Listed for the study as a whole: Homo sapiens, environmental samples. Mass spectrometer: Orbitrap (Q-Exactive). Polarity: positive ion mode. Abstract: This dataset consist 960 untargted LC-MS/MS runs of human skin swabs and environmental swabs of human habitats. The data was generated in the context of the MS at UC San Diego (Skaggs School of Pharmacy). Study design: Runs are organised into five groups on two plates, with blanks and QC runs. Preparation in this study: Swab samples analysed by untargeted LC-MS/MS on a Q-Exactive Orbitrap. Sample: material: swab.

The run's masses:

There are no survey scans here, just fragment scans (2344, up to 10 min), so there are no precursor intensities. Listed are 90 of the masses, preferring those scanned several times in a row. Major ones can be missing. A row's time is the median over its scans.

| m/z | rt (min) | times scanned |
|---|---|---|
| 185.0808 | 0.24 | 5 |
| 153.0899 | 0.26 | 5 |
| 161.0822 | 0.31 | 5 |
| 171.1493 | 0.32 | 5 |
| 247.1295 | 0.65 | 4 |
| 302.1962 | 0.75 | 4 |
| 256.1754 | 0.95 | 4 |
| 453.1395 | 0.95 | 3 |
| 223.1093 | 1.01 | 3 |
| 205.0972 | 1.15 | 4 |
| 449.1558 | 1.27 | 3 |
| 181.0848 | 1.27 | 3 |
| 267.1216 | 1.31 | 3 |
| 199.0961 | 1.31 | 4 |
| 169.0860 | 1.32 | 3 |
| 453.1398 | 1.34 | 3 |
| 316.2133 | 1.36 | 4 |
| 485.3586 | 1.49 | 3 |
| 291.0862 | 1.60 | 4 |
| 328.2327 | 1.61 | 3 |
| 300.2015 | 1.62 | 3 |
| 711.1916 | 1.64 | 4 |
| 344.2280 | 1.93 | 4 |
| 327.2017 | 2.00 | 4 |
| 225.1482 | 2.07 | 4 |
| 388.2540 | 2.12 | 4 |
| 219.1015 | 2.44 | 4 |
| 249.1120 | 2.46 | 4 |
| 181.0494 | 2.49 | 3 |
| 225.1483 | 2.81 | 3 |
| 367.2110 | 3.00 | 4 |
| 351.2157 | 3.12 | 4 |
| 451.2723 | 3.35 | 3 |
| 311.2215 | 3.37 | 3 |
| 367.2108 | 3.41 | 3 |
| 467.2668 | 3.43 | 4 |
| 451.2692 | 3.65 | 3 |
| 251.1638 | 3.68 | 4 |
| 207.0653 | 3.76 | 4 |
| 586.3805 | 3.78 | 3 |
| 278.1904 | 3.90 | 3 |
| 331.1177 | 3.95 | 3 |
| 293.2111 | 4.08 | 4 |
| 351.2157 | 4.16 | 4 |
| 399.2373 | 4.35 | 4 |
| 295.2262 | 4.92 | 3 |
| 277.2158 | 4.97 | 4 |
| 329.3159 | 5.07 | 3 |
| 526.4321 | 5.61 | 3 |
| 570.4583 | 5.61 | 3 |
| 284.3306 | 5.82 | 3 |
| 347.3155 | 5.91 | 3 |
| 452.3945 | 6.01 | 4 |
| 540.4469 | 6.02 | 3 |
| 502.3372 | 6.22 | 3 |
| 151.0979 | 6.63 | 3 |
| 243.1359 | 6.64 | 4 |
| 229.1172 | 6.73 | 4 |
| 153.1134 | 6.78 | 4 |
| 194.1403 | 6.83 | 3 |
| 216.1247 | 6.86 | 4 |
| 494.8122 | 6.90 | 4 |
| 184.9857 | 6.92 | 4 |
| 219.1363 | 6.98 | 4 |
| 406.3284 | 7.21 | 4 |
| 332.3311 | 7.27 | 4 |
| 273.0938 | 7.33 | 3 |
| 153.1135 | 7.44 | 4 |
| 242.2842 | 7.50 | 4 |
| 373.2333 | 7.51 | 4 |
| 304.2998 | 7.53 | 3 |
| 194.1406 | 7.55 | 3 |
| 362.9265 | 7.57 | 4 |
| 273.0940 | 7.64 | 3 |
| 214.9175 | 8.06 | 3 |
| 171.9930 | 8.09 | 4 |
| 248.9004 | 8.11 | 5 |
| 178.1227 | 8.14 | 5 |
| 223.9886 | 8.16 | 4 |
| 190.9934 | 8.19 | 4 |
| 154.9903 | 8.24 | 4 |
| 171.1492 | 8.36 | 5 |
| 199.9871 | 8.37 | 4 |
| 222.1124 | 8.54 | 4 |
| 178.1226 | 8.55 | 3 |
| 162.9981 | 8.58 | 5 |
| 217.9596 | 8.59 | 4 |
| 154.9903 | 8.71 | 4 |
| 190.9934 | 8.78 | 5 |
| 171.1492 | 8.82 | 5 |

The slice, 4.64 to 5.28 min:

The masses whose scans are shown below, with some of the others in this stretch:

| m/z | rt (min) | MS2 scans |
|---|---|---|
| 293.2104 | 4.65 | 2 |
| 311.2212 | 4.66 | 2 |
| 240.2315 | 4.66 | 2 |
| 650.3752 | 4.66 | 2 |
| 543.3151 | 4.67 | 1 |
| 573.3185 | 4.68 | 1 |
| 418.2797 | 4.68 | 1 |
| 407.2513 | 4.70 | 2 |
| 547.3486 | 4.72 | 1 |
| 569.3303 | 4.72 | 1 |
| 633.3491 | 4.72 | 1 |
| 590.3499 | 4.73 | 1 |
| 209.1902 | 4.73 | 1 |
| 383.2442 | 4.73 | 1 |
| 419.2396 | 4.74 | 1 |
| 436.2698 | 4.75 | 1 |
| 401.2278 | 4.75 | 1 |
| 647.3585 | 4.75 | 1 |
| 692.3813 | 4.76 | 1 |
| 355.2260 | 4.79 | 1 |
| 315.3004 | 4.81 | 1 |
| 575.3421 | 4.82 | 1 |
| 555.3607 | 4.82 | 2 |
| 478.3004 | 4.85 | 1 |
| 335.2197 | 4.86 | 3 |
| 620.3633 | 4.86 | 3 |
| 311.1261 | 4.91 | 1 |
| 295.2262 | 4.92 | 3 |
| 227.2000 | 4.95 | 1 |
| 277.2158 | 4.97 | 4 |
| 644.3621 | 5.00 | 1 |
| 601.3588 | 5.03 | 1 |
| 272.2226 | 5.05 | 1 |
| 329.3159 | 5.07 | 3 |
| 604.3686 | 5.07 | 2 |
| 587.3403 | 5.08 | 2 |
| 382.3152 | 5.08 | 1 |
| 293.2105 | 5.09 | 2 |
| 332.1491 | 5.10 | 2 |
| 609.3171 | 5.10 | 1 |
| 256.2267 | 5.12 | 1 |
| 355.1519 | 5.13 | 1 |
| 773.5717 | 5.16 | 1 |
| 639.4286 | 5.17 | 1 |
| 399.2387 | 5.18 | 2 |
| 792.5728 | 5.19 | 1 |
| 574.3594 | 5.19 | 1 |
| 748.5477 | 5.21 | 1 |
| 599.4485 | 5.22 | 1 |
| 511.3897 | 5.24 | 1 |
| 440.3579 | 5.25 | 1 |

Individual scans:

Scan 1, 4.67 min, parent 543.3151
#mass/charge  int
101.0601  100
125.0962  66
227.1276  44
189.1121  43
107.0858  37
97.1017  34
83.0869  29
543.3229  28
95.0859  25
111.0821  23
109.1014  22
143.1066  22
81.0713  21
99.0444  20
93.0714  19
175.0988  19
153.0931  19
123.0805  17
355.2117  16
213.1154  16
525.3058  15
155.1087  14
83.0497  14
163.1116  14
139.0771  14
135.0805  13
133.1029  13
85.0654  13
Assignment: Ion formula probably C28H47O10+. Confidence 0.88.
Peak assignments: m/z 543.3229 C28H47O10+ (precursor) | m/z 525.3058 C28H45O9+ loss of H2O | m/z 355.2117 C19H31O6+ loss of C9H16O4 | m/z 227.1276 C12H19O4+ | m/z 189.1121 C9H17O4+ | m/z 163.1116 C11H15O+ | m/z 143.1066 C8H15O2+ | m/z 135.0805 C9H11O+ | m/z 125.0962 C8H13O+ | m/z 123.0805 C8H11O+ | m/z 109.1014 C8H13+ | m/z 107.0858 C8H11+ | m/z 101.0601 C5H9O2+ | m/z 99.0444 C5H7O2+ | m/z 97.1017 C7H13+ | m/z 95.0859 C7H11+ | m/z 85.0654 C5H9O+ | m/z 83.0497 C5H7O+

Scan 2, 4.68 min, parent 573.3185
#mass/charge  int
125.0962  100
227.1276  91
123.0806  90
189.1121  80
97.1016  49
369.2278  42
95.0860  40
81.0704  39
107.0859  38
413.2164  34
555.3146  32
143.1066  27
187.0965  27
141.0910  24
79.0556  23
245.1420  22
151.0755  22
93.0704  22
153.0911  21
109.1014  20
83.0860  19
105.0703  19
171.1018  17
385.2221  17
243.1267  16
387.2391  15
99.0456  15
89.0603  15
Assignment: Low-mass fragments fit 171.1018 C9H15O3+, 143.1066 C8H15O2+, 141.0910 C8H13O2+, 125.0962 C8H13O+, 123.0806 C8H11O+, 109.1014 C8H13+, 107.0859 C8H11+, 105.0703 C8H9+, 97.1016 C7H13+, 95.0860 C7H11+, 93.0704 C7H9+, 89.0603 C4H9O2+, 83.0860 C6H11+, 81.0704 C6H9+. No confident formula. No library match.

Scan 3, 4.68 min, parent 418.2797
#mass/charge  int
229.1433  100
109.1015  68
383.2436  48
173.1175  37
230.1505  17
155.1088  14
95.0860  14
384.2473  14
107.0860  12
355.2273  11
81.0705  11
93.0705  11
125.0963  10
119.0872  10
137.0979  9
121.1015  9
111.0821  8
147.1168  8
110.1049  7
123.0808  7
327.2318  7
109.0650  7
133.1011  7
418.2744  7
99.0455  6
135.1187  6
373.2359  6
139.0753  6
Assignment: Ion formula probably C21H40NO7+.
Peak assignments: m/z 383.2436 C21H35O6+ loss of H2O + NH3 | m/z 229.1433 C12H21O4+ loss of C9H19NO3 | m/z 173.1175 C9H17O3+ | m/z 147.1168 C11H15+ | m/z 139.0753 C8H11O2+ | m/z 133.1011 C10H13+ | m/z 125.0963 C8H13O+ | m/z 123.0808 C8H11O+ | m/z 121.1015 C9H13+ | m/z 109.1015 C8H13+ | m/z 109.0650 C7H9O+ | m/z 107.0860 C8H11+ | m/z 95.0860 C7H11+ | m/z 93.0705 C7H9+ | m/z 81.0705 C6H9+

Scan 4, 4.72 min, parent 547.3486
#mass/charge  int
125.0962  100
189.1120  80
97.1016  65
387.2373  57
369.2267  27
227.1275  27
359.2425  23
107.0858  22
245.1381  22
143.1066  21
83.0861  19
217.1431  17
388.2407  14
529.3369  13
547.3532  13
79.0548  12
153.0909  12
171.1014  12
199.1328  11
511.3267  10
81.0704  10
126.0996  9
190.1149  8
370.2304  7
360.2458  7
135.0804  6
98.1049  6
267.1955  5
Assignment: Ion C28H51O10+, likely [M+H]+ of C28H50O10; structure open. Confidence 0.85.
Peak assignments: m/z 547.3532 C28H51O10+ (precursor) | m/z 529.3369 C28H49O9+ loss of H2O | m/z 511.3267 C28H47O8+ loss of 2 H2O | m/z 387.2373 C20H35O7+ loss of C8H16O3 | m/z 369.2267 C20H33O6+ loss of C8H18O4 | m/z 359.2425 C19H35O6+ loss of C9H16O4 | m/z 267.1955 C16H27O3+ | m/z 245.1381 C12H21O5+ | m/z 227.1275 C12H19O4+ | m/z 217.1431 C11H21O4+ | m/z 199.1328 C11H19O3+ | m/z 189.1120 C9H17O4+ | m/z 171.1014 C9H15O3+ | m/z 153.0909 C9H13O2+ | m/z 143.1066 C8H15O2+ | m/z 135.0804 C9H11O+ | m/z 125.0962 C8H13O+ | m/z 107.0858 C8H11+ | m/z 97.1016 C7H13+ | m/z 83.0861 C6H11+ | m/z 81.0704 C6H9+ | m/z 79.0548 C6H7+

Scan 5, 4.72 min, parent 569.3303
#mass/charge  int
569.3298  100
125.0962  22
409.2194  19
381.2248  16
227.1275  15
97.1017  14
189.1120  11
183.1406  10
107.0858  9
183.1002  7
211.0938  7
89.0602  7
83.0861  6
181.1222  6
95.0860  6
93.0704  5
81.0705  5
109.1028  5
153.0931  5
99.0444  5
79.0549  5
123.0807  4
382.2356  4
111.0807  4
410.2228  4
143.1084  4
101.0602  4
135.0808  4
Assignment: Elutes with scan 4, and together they fit one molecule, C28H50O10, as [M+H]+ there and [M+Na]+ here. The ion is then C28H50NaO10+.
Peak assignments: m/z 569.3298 C28H50NaO10+ (precursor) | m/z 409.2194 C20H34NaO7+ loss of C8H16O3 | m/z 382.2356 C21H34O6+• | m/z 381.2248 C19H34NaO6+ loss of C9H16O4 | m/z 227.1275 C12H19O4+ | m/z 211.0938 C9H16NaO4+ | m/z 189.1120 C9H17O4+ | m/z 183.1002 C8H16NaO3+ | m/z 181.1222 C11H17O2+ | m/z 135.0808 C9H11O+ | m/z 125.0962 C8H13O+ | m/z 123.0807 C8H11O+ | m/z 111.0807 C7H11O+ | m/z 107.0858 C8H11+ | m/z 101.0602 C5H9O2+ | m/z 99.0444 C5H7O2+ | m/z 97.1017 C7H13+ | m/z 95.0860 C7H11+ | m/z 93.0704 C7H9+ | m/z 89.0602 C4H9O2+ | m/z 83.0861 C6H11+ | m/z 81.0705 C6H9+ | m/z 79.0549 C6H7+

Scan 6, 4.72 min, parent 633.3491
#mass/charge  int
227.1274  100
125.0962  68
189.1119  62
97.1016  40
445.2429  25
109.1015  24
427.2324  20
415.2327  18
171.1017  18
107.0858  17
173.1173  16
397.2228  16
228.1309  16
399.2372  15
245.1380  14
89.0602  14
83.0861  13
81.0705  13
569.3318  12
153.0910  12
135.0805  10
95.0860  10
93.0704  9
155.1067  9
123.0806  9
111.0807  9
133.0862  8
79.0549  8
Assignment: Ion formula probably C31H53O13+. This ion alone may not settle the call. Confidence 0.52.
Peak assignments: m/z 569.3318 C30H49O10+ loss of CH2O2 + H2O | m/z 445.2429 C22H37O9+ loss of C9H16O4 | m/z 427.2324 C22H35O8+ | m/z 415.2327 C21H35O8+ | m/z 399.2372 C21H35O7+ | m/z 397.2228 C21H33O7+ | m/z 245.1380 C12H21O5+ | m/z 227.1274 C12H19O4+ | m/z 189.1119 C9H17O4+ | m/z 173.1173 C9H17O3+ | m/z 171.1017 C9H15O3+ | m/z 155.1067 C9H15O2+ | m/z 153.0910 C9H13O2+ | m/z 135.0805 C9H11O+ | m/z 133.0862 C6H13O3+ | m/z 125.0962 C8H13O+ | m/z 123.0806 C8H11O+ | m/z 111.0807 C7H11O+ | m/z 109.1015 C8H13+ | m/z 107.0858 C8H11+ | m/z 97.1016 C7H13+ | m/z 95.0860 C7H11+ | m/z 93.0704 C7H9+ | m/z 89.0602 C4H9O2+ | m/z 83.0861 C6H11+ | m/z 81.0705 C6H9+ | m/z 79.0549 C6H7+

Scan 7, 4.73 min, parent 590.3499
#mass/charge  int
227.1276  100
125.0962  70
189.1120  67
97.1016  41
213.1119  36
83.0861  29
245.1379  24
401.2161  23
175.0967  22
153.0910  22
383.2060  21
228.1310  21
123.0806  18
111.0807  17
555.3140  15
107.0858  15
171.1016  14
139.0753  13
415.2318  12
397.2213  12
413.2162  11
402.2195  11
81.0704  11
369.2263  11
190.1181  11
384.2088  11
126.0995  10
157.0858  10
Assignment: Neutral losses: H2O + NH3 to 555.3140. Low-mass fragments fit 171.1016 C9H15O3+, 157.0858 C8H13O3+, 125.0962 C8H13O+, 123.0806 C8H11O+, 111.0807 C7H11O+, 107.0858 C8H11+, 97.1016 C7H13+, 83.0861 C6H11+, 81.0704 C6H9+. No confident formula. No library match.

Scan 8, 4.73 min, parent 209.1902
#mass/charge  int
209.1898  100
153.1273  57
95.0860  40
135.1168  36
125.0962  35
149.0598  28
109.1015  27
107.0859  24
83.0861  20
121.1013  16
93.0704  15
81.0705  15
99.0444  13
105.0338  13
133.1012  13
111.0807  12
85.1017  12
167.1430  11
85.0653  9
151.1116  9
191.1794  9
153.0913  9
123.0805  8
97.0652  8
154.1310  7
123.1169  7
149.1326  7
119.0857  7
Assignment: Ion formula C14H25O+; adduct and structure open. Confidence 1.00.
Peak assignments: m/z 209.1898 C14H25O+ (precursor) | m/z 191.1794 C14H23+ loss of H2O | m/z 167.1430 C11H19O+ loss of C3H6 | m/z 153.1273 C10H17O+ loss of C4H8 | m/z 151.1116 C10H15O+ loss of C4H10 | m/z 149.1326 C11H17+ loss of C3H8O | m/z 135.1168 C10H15+ loss of C4H10O | m/z 125.0962 C8H13O+ loss of C6H12 | m/z 123.1169 C9H15+ loss of C5H10O | m/z 123.0805 C8H11O+ loss of C6H14 | m/z 121.1013 C9H13+ loss of C5H12O | m/z 111.0807 C7H11O+ loss of C7H14 | m/z 109.1015 C8H13+ loss of C6H12O | m/z 107.0859 C8H11+ loss of C6H14O | m/z 97.0652 C6H9O+ loss of C8H16 | m/z 95.0860 C7H11+ loss of C7H14O | m/z 93.0704 C7H9+ loss of C7H16O | m/z 85.1017 C6H13+ loss of C8H12O | m/z 85.0653 C5H9O+ loss of C9H16 | m/z 83.0861 C6H11+ loss of C8H14O | m/z 81.0705 C6H9+ loss of C8H16O

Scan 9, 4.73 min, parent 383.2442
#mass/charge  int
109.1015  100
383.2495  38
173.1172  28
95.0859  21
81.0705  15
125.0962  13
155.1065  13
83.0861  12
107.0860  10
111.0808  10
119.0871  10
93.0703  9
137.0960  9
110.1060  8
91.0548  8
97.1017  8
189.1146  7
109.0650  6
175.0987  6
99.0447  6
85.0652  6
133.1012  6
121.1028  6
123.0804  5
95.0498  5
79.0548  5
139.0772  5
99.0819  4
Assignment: Ion formula probably C21H35O6+. Confidence 0.73.
Peak assignments: m/z 173.1172 C9H17O3+ | m/z 155.1065 C9H15O2+ | m/z 137.0960 C9H13O+ | m/z 133.1012 C10H13+ | m/z 125.0962 C8H13O+ | m/z 123.0804 C8H11O+ | m/z 111.0808 C7H11O+ | m/z 109.1015 C8H13+ | m/z 109.0650 C7H9O+ | m/z 107.0860 C8H11+ | m/z 99.0447 C5H7O2+ | m/z 97.1017 C7H13+ | m/z 95.0859 C7H11+ | m/z 95.0498 C6H7O+ | m/z 93.0703 C7H9+ | m/z 91.0548 C7H7+ | m/z 85.0652 C5H9O+ | m/z 83.0861 C6H11+ | m/z 81.0705 C6H9+ | m/z 79.0548 C6H7+

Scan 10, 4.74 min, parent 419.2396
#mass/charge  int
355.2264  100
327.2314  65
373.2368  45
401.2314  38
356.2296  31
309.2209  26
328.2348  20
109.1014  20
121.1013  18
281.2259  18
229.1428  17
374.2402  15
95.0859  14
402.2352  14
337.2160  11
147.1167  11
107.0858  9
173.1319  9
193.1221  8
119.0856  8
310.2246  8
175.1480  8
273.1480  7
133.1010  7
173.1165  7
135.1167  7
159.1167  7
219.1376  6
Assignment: Ion formula probably C22H36NaO6+. This ion alone may not settle the call.

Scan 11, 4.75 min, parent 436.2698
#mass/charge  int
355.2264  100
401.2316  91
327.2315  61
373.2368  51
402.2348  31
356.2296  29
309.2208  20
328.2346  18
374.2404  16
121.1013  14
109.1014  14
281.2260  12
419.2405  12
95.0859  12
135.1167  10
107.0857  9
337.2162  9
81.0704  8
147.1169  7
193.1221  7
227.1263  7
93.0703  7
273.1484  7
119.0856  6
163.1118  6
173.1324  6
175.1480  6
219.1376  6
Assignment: Tentatively CC(C)C1=CC23CCC4C(C)(C(=O)O)CCCC4(C)C2CC1C(C(=O)O)C3C(=O)O or a related isomer (C24H34O6, [M+NH4]+). Confidence 0.50.
Structure candidates for C24H34O6 [M+NH4]+, most likely first: CC(C)C1=CC23CCC4C(C)(C(=O)O)CCCC4(C)C2CC1C(C(=O)O)C3C(=O)O: 18% | none of these: 82%
Peak assignments: m/z 401.2316 C24H33O5+ loss of H2O + NH3 | m/z 373.2368 C23H33O4+ loss of CH5NO2 | m/z 355.2264 C23H31O3+ | m/z 337.2162 C23H29O2+ | m/z 327.2315 C22H31O2+ loss of C2H7NO4 | m/z 309.2208 C22H29O+ | m/z 281.2260 C21H29+ loss of C3H9NO6 | m/z 273.1484 C17H21O3+ loss of C7H17NO3 | m/z 219.1376 C14H19O2+ | m/z 193.1221 C12H17O2+ | m/z 175.1480 C13H19+ | m/z 173.1324 C13H17+ | m/z 163.1118 C11H15O+ | m/z 147.1169 C11H15+ | m/z 135.1167 C10H15+ | m/z 121.1013 C9H13+ | m/z 119.0856 C9H11+ | m/z 109.1014 C8H13+ | m/z 107.0857 C8H11+ | m/z 95.0859 C7H11+ | m/z 93.0703 C7H9+ | m/z 81.0704 C6H9+

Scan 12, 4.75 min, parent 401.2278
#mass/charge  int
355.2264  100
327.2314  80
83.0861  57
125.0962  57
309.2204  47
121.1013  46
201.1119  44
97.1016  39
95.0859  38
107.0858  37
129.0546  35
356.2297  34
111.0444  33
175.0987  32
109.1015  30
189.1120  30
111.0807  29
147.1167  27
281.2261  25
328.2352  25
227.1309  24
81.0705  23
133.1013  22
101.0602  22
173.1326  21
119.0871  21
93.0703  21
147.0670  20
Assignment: Ion formula probably C22H34NaO5+. This ion alone may not settle the call. Confidence 0.67.
Peak assignments: m/z 327.2314 C22H31O2+ | m/z 309.2204 C22H29O+ | m/z 281.2261 C21H29+ | m/z 201.1119 C10H17O4+ | m/z 189.1120 C9H17O4+ | m/z 173.1326 C13H17+ | m/z 147.1167 C11H15+ | m/z 133.1013 C10H13+ | m/z 129.0546 C6H9O3+ | m/z 125.0962 C8H13O+ | m/z 121.1013 C9H13+ | m/z 111.0807 C7H11O+ | m/z 111.0444 C6H7O2+ | m/z 109.1015 C8H13+ | m/z 107.0858 C8H11+ | m/z 101.0602 C5H9O2+ | m/z 97.1016 C7H13+ | m/z 95.0859 C7H11+ | m/z 93.0703 C7H9+ | m/z 83.0861 C6H11+ | m/z 81.0705 C6H9+

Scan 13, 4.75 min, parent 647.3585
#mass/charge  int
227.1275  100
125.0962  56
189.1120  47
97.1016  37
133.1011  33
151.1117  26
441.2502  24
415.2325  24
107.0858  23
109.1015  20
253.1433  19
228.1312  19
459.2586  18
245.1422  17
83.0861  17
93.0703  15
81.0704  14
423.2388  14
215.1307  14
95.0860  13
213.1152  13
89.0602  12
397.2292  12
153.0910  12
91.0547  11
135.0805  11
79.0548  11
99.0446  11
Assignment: Low-mass fragments fit 151.1117 C10H15O+, 135.0805 C9H11O+, 133.1011 C10H13+, 125.0962 C8H13O+, 109.1015 C8H13+, 107.0858 C8H11+, 99.0446 C5H7O2+, 97.1016 C7H13+, 95.0860 C7H11+, 93.0703 C7H9+, 91.0547 C7H7+, 89.0602 C4H9O2+, 83.0861 C6H11+, 81.0704 C6H9+, 79.0548 C6H7+. No confident formula. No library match.

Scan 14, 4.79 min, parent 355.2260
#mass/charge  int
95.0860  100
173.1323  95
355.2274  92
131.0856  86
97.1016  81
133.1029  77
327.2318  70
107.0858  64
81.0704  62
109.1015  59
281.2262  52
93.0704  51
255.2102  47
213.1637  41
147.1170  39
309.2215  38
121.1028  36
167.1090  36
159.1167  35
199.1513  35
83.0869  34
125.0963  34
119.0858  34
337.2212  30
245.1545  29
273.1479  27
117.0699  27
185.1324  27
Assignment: Ion formula C23H31O3+; adduct and structure open. Confidence 0.99.
Structure candidates for C23H30O3 [M+H]+, most likely first: CC(C)c1ccc2c(c1)CCC1C2(C)CCCC1(C)C1CC(=O)OC1=O (in silico): 10% | none of these: 90%
Peak assignments: m/z 355.2274 C23H31O3+ (precursor) | m/z 327.2318 C22H31O2+ loss of CO | m/z 309.2215 C22H29O+ loss of CH2O2 | m/z 281.2262 C21H29+ loss of C2H2O3 | m/z 273.1479 C17H21O3+ loss of C6H10 | m/z 255.2102 C19H27+ loss of C4H4O3 | m/z 245.1545 C16H21O2+ loss of C7H10O | m/z 213.1637 C16H21+ loss of C7H10O3 | m/z 185.1324 C14H17+ loss of C9H14O3 | m/z 173.1323 C13H17+ loss of C10H14O3 | m/z 159.1167 C12H15+ loss of C11H16O3 | m/z 147.1170 C11H15+ | m/z 131.0856 C10H11+ | m/z 125.0963 C8H13O+ | m/z 119.0858 C9H11+ | m/z 117.0699 C9H9+ | m/z 109.1015 C8H13+ | m/z 107.0858 C8H11+ | m/z 97.1016 C7H13+ | m/z 95.0860 C7H11+ | m/z 93.0704 C7H9+ | m/z 81.0704 C6H9+

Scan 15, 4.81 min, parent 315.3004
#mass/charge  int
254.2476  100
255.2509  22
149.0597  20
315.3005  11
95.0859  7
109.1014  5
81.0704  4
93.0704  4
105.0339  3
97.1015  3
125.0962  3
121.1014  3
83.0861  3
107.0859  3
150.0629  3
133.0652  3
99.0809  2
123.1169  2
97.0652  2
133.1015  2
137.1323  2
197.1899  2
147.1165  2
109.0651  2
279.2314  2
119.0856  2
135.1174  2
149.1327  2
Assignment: Ion C18H39N2O2+, likely [M+H]+ of C18H38N2O2; structure open. Confidence 0.97.
Peak assignments: m/z 315.3005 C18H39N2O2+ (precursor) | m/z 254.2476 C16H32NO+ loss of C2H7NO | m/z 109.1014 C8H13+ | m/z 95.0859 C7H11+ | m/z 81.0704 C6H9+

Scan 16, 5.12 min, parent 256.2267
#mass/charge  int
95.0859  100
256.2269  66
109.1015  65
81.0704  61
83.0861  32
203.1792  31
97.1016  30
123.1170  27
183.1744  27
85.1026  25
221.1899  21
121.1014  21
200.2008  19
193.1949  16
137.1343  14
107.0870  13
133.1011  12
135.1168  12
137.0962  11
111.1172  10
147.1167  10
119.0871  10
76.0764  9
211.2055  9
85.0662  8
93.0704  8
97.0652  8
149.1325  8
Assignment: Ion formula C15H30NO2+; adduct and structure open. Confidence 0.98.
Peak assignments: m/z 256.2269 C15H30NO2+ (precursor) | m/z 221.1899 C15H25O+ loss of H2O + NH3 | m/z 211.2055 C14H27O+ loss of CH3NO | m/z 203.1792 C15H23+ loss of 2 H2O + NH3 | m/z 200.2008 C12H26NO+ loss of C3H4O | m/z 193.1949 C14H25+ loss of CH5NO2 | m/z 183.1744 C12H23O+ loss of C3H7NO | m/z 137.0962 C9H13O+ | m/z 135.1168 C10H15+ | m/z 133.1011 C10H13+ | m/z 123.1170 C9H15+ loss of C6H15NO2 | m/z 121.1014 C9H13+ | m/z 111.1172 C8H15+ loss of C7H15NO2 | m/z 109.1015 C8H13+ loss of C7H17NO2 | m/z 97.1016 C7H13+ loss of C8H17NO2 | m/z 97.0652 C6H9O+ loss of C9H21NO | m/z 95.0859 C7H11+ loss of C8H19NO2 | m/z 93.0704 C7H9+ | m/z 83.0861 C6H11+ loss of C9H19NO2 | m/z 81.0704 C6H9+ loss of C9H21NO2

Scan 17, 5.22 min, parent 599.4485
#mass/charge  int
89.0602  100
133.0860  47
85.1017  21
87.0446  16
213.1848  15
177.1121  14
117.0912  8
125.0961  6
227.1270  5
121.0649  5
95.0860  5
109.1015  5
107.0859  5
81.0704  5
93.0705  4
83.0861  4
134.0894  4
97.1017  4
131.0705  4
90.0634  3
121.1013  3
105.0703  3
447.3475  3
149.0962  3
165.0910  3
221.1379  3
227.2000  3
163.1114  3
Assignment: Low-mass fragments fit 133.0860 C6H13O3+, 125.0961 C8H13O+, 121.0649 C8H9O+, 117.0912 C6H13O2+, 109.1015 C8H13+, 107.0859 C8H11+, 95.0860 C7H11+, 89.0602 C4H9O2+, 87.0446 C4H7O2+, 85.1017 C6H13+, 81.0704 C6H9+. Ranked ion formulas (unconfirmed): C32H64NaO8+ 0.21. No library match.

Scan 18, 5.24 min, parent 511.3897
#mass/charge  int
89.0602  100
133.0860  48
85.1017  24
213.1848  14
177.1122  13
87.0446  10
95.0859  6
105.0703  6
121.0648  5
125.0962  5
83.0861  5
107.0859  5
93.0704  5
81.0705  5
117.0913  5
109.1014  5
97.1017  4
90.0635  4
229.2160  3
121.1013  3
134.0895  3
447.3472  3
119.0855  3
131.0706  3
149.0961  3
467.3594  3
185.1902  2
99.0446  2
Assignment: Low-mass fragments fit 133.0860 C6H13O3+, 125.0962 C8H13O+, 121.0648 C8H9O+, 107.0859 C8H11+, 105.0703 C8H9+, 95.0859 C7H11+, 89.0602 C4H9O2+, 87.0446 C4H7O2+, 85.1017 C6H13+, 83.0861 C6H11+. No confident formula. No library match.

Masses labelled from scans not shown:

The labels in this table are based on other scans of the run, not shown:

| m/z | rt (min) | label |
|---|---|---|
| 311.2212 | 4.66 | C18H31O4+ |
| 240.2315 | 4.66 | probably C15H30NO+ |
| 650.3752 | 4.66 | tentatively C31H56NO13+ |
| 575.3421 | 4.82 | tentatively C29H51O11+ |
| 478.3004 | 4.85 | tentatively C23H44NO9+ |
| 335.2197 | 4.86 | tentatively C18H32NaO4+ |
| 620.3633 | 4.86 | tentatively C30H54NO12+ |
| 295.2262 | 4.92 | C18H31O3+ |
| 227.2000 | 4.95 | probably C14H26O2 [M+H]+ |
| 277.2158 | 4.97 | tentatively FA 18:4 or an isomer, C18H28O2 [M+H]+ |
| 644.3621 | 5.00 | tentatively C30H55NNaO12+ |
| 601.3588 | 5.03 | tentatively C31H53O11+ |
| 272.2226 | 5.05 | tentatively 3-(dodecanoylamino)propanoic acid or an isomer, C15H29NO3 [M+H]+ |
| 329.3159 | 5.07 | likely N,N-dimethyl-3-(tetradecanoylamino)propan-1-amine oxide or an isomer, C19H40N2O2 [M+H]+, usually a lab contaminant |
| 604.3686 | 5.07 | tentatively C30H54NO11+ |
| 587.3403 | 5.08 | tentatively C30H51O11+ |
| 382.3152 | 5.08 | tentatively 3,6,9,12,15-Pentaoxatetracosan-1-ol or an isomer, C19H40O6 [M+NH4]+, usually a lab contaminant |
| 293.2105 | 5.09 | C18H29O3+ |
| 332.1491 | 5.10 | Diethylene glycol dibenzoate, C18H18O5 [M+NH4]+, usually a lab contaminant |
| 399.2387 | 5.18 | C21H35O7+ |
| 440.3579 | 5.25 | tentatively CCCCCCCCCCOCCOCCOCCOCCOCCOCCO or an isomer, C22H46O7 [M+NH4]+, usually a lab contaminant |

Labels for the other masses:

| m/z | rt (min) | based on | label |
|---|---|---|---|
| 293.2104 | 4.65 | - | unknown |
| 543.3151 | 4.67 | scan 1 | tentatively C28H47O10+ |
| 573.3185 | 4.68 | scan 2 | unknown |
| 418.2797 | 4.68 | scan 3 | tentatively C21H40NO7+ |
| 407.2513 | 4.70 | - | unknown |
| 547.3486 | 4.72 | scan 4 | probably C28H50O10 [M+H]+ |
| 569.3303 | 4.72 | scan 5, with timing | probably [M+Na]+ of the molecule that gives 547.3486 (C28H50O10) |
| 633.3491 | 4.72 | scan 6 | tentatively C31H53O13+ |
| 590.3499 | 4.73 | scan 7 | unknown |
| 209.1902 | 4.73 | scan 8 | C14H25O+ |
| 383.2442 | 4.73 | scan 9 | tentatively C21H35O6+ |
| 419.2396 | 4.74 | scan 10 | tentatively C22H36NaO6+ |
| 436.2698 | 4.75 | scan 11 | tentatively CC(C)C1=CC23CCC4C(C)(C(=O)O)CCCC4(C)C2CC1C(C(=O)O)C3C(=O)O or an isomer, C24H34O6 [M+NH4]+ |
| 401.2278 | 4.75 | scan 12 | tentatively C22H34NaO5+ |
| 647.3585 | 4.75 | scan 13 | unknown |
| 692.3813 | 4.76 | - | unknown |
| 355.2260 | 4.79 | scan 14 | C23H31O3+ |
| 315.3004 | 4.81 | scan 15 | probably C18H38N2O2 [M+H]+ |
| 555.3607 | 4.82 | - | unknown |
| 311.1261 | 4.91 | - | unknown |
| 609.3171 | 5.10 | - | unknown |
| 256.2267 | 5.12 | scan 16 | C15H30NO2+ |
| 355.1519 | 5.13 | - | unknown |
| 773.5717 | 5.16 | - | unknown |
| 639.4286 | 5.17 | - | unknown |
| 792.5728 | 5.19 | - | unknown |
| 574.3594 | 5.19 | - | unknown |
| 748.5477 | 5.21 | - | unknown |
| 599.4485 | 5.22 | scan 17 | unknown |
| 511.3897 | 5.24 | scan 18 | unknown |

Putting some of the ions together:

- At 4.72 min, 2 masses probably come from one molecule, C28H50O10: 547.3486 [M+H]+ and 569.3303 [M+Na]+.